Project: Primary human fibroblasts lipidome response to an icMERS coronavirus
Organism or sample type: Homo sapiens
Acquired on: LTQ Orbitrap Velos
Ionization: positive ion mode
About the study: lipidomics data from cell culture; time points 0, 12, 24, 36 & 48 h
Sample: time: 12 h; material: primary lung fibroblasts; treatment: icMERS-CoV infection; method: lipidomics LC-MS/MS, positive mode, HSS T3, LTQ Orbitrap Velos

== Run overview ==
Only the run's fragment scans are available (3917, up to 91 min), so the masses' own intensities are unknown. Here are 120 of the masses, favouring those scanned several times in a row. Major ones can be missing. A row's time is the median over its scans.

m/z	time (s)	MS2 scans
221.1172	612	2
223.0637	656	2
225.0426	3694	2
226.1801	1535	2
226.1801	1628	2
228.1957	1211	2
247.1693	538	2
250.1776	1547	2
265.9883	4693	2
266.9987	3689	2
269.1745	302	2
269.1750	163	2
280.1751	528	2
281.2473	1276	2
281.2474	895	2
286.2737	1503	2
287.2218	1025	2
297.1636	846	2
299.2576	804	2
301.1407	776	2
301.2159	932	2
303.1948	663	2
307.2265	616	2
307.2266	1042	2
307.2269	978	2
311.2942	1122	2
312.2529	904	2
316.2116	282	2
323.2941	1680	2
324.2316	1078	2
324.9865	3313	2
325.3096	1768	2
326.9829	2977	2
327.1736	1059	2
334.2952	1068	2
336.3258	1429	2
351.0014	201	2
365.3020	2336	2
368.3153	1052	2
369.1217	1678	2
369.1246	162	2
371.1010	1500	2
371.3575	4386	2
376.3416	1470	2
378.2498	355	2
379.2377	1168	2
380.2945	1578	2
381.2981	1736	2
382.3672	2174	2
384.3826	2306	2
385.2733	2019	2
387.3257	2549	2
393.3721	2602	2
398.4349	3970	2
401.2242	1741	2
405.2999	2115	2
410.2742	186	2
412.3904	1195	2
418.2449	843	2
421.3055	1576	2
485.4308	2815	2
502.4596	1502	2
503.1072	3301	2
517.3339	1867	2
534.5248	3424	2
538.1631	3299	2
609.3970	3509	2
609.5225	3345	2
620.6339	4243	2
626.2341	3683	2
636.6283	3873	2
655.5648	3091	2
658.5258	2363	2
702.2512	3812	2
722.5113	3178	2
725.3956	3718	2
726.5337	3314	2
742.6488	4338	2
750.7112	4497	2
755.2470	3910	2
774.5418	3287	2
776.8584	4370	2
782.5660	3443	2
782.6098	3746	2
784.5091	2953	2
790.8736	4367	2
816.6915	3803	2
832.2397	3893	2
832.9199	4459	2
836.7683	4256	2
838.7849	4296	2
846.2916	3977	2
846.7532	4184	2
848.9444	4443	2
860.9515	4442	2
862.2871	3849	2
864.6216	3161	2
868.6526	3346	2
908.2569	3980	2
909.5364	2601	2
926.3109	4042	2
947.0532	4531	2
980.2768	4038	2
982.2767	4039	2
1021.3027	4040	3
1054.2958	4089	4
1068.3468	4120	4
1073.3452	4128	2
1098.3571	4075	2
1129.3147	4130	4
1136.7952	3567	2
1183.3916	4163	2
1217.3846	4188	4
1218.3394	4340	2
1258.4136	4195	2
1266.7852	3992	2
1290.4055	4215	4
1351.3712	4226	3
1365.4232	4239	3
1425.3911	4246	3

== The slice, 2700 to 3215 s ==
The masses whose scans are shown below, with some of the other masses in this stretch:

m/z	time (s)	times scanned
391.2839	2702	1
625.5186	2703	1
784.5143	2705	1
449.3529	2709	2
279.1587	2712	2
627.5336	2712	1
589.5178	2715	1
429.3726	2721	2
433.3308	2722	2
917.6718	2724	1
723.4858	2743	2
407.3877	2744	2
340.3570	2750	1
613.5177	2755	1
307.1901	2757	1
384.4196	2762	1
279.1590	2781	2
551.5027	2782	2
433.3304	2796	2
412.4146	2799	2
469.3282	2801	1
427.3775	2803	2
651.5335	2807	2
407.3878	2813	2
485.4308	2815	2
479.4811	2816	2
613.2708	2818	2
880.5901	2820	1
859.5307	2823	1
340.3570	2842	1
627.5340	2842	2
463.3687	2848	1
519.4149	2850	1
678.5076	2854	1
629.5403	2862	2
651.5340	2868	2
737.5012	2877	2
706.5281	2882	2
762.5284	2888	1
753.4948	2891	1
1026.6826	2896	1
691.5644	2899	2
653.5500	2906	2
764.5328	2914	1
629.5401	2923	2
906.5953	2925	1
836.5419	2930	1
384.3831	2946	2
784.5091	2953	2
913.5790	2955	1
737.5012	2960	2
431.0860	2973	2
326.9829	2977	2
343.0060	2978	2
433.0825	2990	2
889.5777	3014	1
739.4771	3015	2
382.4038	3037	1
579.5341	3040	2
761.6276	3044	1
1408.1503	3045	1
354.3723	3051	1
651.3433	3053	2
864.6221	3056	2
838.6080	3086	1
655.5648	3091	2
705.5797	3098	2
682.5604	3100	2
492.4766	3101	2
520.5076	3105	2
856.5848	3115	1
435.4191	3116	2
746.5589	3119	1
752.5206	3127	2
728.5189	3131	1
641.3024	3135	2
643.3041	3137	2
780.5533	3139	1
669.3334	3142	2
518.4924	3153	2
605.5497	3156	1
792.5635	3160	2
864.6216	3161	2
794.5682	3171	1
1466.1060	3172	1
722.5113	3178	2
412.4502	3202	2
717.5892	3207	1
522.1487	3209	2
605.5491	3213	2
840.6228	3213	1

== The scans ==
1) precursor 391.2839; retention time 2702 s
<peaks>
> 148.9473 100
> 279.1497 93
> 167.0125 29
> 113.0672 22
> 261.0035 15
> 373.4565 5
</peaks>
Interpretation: Best ion formula, uncertain: C24H39O4+. This scan alone may not settle the call. Much of the strong signal is not assigned to this ion.

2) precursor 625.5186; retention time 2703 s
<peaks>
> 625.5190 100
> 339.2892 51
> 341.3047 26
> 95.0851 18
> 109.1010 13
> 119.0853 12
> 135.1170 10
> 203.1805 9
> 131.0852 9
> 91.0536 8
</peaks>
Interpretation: Best ion formula, uncertain: C41H69O4+. Confidence 0.62. Class: Glycerolipids.
Peaks:
- m/z 91.0536 C7H7+
- m/z 95.0851 C7H11+
- m/z 109.1010 C8H13+
- m/z 119.0853 C9H11+
- m/z 131.0852 C10H11+
- m/z 135.1170 C10H15+
- m/z 339.2892 C21H39O3+
- m/z 341.3047 C21H41O3+
- m/z 625.5190 C41H69O4+ (precursor)

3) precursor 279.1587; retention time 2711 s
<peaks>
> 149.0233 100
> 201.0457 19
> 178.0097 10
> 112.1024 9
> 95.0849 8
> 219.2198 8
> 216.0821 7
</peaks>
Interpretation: C16H23O4+; most likely C16H22O4 as [M+H]+. No structure assigned. Confidence 0.73. Class: Benzene and substituted derivatives. This scan alone may not settle the call.
Possible structures for C16H22O4 [M+H]+ (probability):
- 0.27 Diisobutyl phthalate, CC(C)COC(=O)c1ccccc1C(=O)OCC(C)C
- 0.07 Octyl hydrogen phthalate, CCCCCCCCOC(=O)c1ccccc1C(=O)O
- 0.06 Dibutyl phthalate, CCCCOC(=O)c1ccccc1C(=O)OCCCC
- 0.03 2-Methyl butyl propyl phthalate, CCCOC(=O)c1ccccc1C(=O)OCC(C)CC
- 0.57 none of these
Peaks:
- m/z 95.0849 C7H11+
- m/z 149.0233 C8H5O3+

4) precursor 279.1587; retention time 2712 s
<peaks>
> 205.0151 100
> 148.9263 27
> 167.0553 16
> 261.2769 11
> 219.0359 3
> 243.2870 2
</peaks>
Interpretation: Best ion formula, uncertain: C16H23O4+. This scan alone may not settle the call. Much of the strong signal is not assigned to this ion.

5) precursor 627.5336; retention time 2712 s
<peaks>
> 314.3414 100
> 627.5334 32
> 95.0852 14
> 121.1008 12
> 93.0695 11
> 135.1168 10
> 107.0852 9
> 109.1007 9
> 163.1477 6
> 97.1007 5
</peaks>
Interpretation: Best ion formula, uncertain: C41H71O4+. Much of the strong signal is not assigned to this ion.

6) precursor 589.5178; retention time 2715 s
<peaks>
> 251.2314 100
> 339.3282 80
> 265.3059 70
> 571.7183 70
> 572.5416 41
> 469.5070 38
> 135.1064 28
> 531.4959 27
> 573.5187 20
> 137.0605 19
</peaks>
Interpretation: Ion formula C38H69O4+; adduct and structure open. This scan alone may not settle the call. Much of the strong signal is not assigned to this ion.

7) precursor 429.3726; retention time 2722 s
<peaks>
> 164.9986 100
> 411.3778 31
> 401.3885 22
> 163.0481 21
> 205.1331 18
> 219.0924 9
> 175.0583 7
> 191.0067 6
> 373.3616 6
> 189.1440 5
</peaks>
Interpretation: Ion formula C29H49O2+; adduct and structure open. This scan alone may not settle the call. Much of the strong signal is not assigned to this ion.

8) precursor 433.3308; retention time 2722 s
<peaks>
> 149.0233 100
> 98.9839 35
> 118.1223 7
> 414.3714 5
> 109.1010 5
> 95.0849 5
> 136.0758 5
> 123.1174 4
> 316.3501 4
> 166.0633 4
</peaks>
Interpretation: Best ion formula, uncertain: C27H45O4+. Confidence 0.58.
Possible structures for C27H44O4 [M+H]+ (probability):
- 0.16 2-O-decyl 1-O-nonyl benzene-1,2-dicarboxylate, CCCCCCCCCCOC(=O)c1ccccc1C(=O)OCCCCCCCCC
- 0.84 none of these
Peaks:
- m/z 95.0849 C7H11+
- m/z 109.1010 C8H13+
- m/z 123.1174 C9H15+
- m/z 149.0233 C8H5O3+

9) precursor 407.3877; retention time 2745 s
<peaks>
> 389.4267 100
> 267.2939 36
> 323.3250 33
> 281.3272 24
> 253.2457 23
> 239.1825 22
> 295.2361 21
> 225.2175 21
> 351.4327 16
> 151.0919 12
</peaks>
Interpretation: Ion formula C27H51O2+; adduct and structure open. This scan alone may not settle the call. Much of the strong signal is not assigned to this ion.

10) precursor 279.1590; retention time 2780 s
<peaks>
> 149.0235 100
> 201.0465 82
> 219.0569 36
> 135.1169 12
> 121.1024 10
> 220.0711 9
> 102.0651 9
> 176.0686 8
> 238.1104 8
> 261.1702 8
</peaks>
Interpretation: Ion formula C16H23O4+; adduct and structure open. This scan alone may not settle the call.

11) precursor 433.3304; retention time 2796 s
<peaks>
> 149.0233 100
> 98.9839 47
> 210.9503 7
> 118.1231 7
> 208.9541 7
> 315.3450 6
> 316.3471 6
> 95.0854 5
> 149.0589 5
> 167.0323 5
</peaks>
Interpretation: Best ion formula, uncertain: C27H45O4+. Confidence 0.58.
Possible structures for C27H44O4 [M+H]+ (probability):
- 0.16 2-O-decyl 1-O-nonyl benzene-1,2-dicarboxylate, CCCCCCCCCCOC(=O)c1ccccc1C(=O)OCCCCCCCCC
- 0.84 none of these
Peaks:
- m/z 95.0854 C7H11+
- m/z 149.0233 C8H5O3+
- m/z 149.0589 C9H9O2+

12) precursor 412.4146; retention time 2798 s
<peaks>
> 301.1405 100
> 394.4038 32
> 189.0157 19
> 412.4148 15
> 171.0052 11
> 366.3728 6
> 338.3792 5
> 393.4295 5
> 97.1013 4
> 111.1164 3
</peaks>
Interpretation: Best ion formula, uncertain: C26H54NO2+. This scan alone may not settle the call. Much of the strong signal is not assigned to this ion.

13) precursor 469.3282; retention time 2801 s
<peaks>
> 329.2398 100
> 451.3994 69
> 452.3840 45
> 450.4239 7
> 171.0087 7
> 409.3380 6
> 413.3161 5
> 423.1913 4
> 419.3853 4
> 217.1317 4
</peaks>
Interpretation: Best ion formula, uncertain: C28H46NaO4+. Another ion of the same compound would help confirm this.

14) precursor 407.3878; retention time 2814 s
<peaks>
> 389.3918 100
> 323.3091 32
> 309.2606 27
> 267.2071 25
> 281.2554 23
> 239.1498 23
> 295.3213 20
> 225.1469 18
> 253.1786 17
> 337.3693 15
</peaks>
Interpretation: Ion formula C27H51O2+; adduct and structure open. This scan alone may not settle the call. Much of the strong signal is not assigned to this ion.

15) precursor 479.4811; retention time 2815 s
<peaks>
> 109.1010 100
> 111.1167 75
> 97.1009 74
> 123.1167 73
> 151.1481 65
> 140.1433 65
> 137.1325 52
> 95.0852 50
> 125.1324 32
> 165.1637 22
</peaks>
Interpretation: By mass alone: 165.1637 C12H21+, 151.1481 C11H19+, 140.1433 C9H18N+, 137.1325 C10H17+, 125.1324 C9H17+, 123.1167 C9H15+, 111.1167 C8H15+, 109.1010 C8H13+, 97.1009 C7H13+, 95.0852 C7H11+. No confident formula. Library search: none.

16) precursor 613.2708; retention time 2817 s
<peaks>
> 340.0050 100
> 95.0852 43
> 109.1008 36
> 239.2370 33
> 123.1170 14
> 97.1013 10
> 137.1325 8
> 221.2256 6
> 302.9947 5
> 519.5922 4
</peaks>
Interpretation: By mass alone: 137.1325 C10H17+, 123.1170 C9H15+, 109.1008 C8H13+, 97.1013 C7H13+, 95.0852 C7H11+. No confident formula. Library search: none.

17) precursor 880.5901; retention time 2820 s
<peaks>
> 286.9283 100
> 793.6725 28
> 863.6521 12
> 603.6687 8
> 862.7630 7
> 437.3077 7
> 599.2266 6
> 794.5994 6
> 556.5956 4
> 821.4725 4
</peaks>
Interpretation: Best ion formula, uncertain: C45H87NO13P+.

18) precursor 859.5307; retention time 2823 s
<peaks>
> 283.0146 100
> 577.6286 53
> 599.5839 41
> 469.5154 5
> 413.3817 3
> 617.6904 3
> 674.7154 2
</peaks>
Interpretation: Best ion formula, uncertain: C43H81NaO13P+.

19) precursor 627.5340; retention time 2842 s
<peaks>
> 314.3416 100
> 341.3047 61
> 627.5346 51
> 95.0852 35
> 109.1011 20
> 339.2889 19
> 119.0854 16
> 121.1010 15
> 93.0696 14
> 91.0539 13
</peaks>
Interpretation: Best ion formula, uncertain: C41H71O4+. Confidence 0.51.
Peaks:
- m/z 91.0539 C7H7+
- m/z 93.0696 C7H9+
- m/z 95.0852 C7H11+
- m/z 109.1011 C8H13+
- m/z 119.0854 C9H11+
- m/z 121.1010 C9H13+
- m/z 339.2889 C21H39O3+
- m/z 341.3047 C21H41O3+
- m/z 627.5346 C41H71O4+ (precursor)

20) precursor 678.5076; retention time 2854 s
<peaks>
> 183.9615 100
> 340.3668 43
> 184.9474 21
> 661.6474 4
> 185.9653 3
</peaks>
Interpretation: Reads as inorganic or metal-containing ion. Confidence 0.65.

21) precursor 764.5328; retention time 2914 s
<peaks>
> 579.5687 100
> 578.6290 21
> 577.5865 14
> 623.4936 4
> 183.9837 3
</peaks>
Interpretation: Best ion formula, uncertain: C40H77NO10P+. The selected precursor is its M+2 isotope peak. Confidence 0.55.

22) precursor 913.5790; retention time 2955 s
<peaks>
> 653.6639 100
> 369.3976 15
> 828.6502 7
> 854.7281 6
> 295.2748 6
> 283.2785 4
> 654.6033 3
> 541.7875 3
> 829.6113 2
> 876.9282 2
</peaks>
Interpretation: Best ion formula, uncertain: C49H86O13P+. Another ion of the same compound would help confirm this.

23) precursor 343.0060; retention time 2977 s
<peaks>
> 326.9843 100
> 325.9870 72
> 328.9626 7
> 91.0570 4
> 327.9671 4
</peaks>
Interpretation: Reads as inorganic or metal-containing ion. Confidence 0.80.

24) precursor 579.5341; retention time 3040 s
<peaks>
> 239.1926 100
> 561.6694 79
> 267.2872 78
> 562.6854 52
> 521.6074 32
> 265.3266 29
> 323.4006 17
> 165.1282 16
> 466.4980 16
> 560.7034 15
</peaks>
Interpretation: Ion formula C37H71O4+; adduct and structure open. This scan alone may not settle the call. Much of the strong signal is not assigned to this ion.

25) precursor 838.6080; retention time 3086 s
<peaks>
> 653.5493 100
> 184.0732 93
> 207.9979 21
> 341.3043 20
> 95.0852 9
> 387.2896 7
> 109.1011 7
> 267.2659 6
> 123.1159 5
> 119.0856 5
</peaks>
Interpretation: By mass alone: 109.1011 C8H13+, 95.0852 C7H11+. No confident formula. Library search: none.

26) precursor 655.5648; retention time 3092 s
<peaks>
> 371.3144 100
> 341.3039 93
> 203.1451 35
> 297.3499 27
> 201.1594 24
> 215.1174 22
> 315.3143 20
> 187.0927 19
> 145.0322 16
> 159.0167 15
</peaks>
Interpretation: Best ion formula, uncertain: C43H75O4+. Much of the strong signal is not assigned to this ion.

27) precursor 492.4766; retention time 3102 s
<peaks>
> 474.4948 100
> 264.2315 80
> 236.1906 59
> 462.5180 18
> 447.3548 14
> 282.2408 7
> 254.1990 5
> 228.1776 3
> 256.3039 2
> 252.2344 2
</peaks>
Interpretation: Ion formula C32H62NO2+; adduct and structure open. This scan alone may not settle the call. Much of the strong signal is not assigned to this ion.

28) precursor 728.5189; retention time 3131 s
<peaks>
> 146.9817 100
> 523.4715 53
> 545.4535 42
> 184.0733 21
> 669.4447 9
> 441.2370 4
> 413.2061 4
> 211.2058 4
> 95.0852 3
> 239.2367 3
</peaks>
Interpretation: C38H76NNaO8P+; most likely C38H76NO8P as [M+Na]+. No structure assigned. Confidence 0.90. Class: Glycerophospholipids.
Peaks:
- m/z 146.9817 C2H5NaO4P+
- m/z 441.2370 C21H39NaO6P+
- m/z 523.4715 C33H63O4+
- m/z 669.4447 C35H67NaO8P+ loss of C3H9N

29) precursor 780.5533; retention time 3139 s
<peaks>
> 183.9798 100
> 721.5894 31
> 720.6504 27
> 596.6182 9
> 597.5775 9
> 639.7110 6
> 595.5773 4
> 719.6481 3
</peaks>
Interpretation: Probably PC 36:5, C44H78NO8P, as [M+H]+. Confidence 0.72.

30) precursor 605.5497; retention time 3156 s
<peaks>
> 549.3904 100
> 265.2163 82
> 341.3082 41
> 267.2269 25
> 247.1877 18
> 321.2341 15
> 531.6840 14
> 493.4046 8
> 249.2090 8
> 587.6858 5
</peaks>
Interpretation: Best ion formula, uncertain: C39H73O4+. Much of the strong signal is not assigned to this ion.

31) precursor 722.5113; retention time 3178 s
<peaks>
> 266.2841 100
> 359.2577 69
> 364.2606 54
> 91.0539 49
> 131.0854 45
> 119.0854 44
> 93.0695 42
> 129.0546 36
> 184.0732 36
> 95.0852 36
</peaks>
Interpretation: Ion formula C41H73NO7P+; adduct and structure open. Confidence 1.00. Class: Glycerophospholipids.
Peaks:
- m/z 91.0539 C7H7+
- m/z 93.0695 C7H9+
- m/z 95.0852 C7H11+
- m/z 119.0854 C9H11+
- m/z 129.0546 C6H9O3+
- m/z 131.0854 C10H11+
- m/z 184.0732 C5H15NO4P+
- m/z 266.2841 C18H36N+
- m/z 359.2577 C23H35O3+
- m/z 364.2606 C18H39NO4P+

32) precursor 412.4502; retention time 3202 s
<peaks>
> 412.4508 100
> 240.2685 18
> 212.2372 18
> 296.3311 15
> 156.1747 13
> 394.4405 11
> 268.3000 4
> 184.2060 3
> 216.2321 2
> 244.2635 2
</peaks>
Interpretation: C27H58NO+; most likely C27H57NO as [M+H]+. No structure assigned. Confidence 0.88.
Peaks:
- m/z 156.1747 C10H22N+
- m/z 184.2060 C12H26N+
- m/z 212.2372 C14H30N+
- m/z 216.2321 C13H30NO+
- m/z 240.2685 C16H34N+
- m/z 244.2635 C15H34NO+
- m/z 268.3000 C18H38N+
- m/z 296.3311 C20H42N+
- m/z 394.4405 C27H56N+ loss of H2O
- m/z 412.4508 C27H58NO+ (precursor)

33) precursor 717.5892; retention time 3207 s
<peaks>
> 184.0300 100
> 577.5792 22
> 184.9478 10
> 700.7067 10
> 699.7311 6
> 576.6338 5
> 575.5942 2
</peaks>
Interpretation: Tentatively the lipid PE-Cer 38:1;O2 (C40H81N2O6P, [M+H]+). Confidence 0.55.

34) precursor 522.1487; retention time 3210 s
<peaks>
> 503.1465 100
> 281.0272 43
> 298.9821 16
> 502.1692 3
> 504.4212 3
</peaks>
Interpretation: Reads as siloxane background ion. This scan alone may not settle the call. Confidence 0.93.

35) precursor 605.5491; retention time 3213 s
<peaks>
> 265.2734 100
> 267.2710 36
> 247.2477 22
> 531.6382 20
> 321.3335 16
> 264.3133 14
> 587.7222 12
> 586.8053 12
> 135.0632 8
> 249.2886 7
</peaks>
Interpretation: Best ion formula, uncertain: C39H73O4+. Much of the strong signal is not assigned to this ion.

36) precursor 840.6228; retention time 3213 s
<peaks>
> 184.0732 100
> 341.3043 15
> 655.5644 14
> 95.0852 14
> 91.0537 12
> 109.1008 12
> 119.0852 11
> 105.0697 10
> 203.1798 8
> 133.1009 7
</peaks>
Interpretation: By mass alone: 133.1009 C10H13+, 119.0852 C9H11+, 109.1008 C8H13+, 105.0697 C8H9+, 95.0852 C7H11+, 91.0537 C7H7+. No confident formula. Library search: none.

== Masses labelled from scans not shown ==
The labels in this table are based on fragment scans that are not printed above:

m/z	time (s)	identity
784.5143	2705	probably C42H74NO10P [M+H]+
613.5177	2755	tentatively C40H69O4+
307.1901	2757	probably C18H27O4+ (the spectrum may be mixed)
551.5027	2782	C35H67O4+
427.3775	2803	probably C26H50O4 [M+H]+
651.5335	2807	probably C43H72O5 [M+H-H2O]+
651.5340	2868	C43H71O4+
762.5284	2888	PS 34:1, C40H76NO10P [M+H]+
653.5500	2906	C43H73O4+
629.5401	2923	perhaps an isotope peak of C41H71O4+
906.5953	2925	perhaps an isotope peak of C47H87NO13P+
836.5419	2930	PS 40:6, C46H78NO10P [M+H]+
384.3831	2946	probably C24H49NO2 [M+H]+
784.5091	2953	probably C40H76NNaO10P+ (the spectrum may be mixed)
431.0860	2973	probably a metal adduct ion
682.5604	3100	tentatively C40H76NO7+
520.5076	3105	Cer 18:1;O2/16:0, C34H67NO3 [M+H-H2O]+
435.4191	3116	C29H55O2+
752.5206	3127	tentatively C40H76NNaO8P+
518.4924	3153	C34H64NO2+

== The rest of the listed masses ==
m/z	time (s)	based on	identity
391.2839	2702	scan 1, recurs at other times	tentatively C24H39O4+ (the spectrum may be mixed) (perhaps background, or a peak's tail)
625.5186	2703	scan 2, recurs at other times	tentatively C41H69O4+ (perhaps background, or a peak's tail)
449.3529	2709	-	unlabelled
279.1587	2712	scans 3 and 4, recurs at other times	probably C16H22O4 [M+H]+ (perhaps background, or a peak's tail)
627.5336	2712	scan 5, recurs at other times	tentatively C41H71O4+ (the spectrum may be mixed) (perhaps background, or a peak's tail)
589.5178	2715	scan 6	probably C38H69O4+ (the spectrum may be mixed)
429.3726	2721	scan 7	probably C29H49O2+ (the spectrum may be mixed)
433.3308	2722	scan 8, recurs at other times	tentatively C27H45O4+ (perhaps background, or a peak's tail)
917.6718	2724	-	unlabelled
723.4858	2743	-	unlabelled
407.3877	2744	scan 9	probably C27H51O2+ (the spectrum may be mixed)
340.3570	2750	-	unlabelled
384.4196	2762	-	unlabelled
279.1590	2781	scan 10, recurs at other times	probably C16H23O4+ (perhaps background, or a peak's tail)
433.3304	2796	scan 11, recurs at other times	tentatively C27H45O4+ (perhaps background, or a peak's tail)
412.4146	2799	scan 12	tentatively C26H54NO2+ (the spectrum may be mixed)
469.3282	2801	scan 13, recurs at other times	tentatively C28H46NaO4+ (perhaps background, or a peak's tail)
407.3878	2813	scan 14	probably C27H51O2+ (the spectrum may be mixed)
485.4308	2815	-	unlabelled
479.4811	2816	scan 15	unlabelled
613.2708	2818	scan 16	unlabelled
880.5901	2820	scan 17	tentatively C45H87NO13P+
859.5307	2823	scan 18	tentatively C43H81NaO13P+
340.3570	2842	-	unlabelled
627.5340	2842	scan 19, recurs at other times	tentatively C41H71O4+ (perhaps background, or a peak's tail)
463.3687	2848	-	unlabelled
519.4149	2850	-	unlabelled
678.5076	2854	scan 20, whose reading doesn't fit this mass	unlabelled
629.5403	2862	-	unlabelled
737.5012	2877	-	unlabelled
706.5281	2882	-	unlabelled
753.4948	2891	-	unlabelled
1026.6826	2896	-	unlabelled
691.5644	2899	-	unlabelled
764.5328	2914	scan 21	perhaps an isotope peak of C40H77NO10P+
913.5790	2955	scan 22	tentatively C49H86O13P+
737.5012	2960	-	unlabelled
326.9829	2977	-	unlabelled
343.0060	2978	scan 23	probably an inorganic or metal-containing ion
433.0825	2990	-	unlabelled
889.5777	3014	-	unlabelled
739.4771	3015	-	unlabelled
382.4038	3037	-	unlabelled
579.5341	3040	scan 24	probably C37H71O4+ (the spectrum may be mixed)
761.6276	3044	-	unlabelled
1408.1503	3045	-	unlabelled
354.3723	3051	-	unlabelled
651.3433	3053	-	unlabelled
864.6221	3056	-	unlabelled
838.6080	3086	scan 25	unlabelled
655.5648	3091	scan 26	tentatively C43H75O4+ (the spectrum may be mixed)
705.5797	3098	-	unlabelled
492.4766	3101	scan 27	probably C32H62NO2+ (the spectrum may be mixed)
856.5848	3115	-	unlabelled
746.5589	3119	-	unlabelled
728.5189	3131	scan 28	probably C38H76NO8P [M+Na]+
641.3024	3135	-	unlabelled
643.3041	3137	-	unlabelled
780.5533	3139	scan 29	likely PC 36:5, C44H78NO8P [M+H]+
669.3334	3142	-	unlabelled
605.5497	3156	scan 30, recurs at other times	tentatively C39H73O4+ (the spectrum may be mixed) (perhaps background, or a peak's tail)
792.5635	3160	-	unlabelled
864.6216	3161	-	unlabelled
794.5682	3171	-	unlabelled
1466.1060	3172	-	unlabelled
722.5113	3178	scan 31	C41H73NO7P+
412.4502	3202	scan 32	probably C27H57NO [M+H]+
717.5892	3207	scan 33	tentatively PE-Cer 38:1;O2, C40H81N2O6P [M+H]+
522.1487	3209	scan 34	probably a siloxane background ion
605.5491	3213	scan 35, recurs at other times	tentatively C39H73O4+ (the spectrum may be mixed) (perhaps background, or a peak's tail)
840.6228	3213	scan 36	unlabelled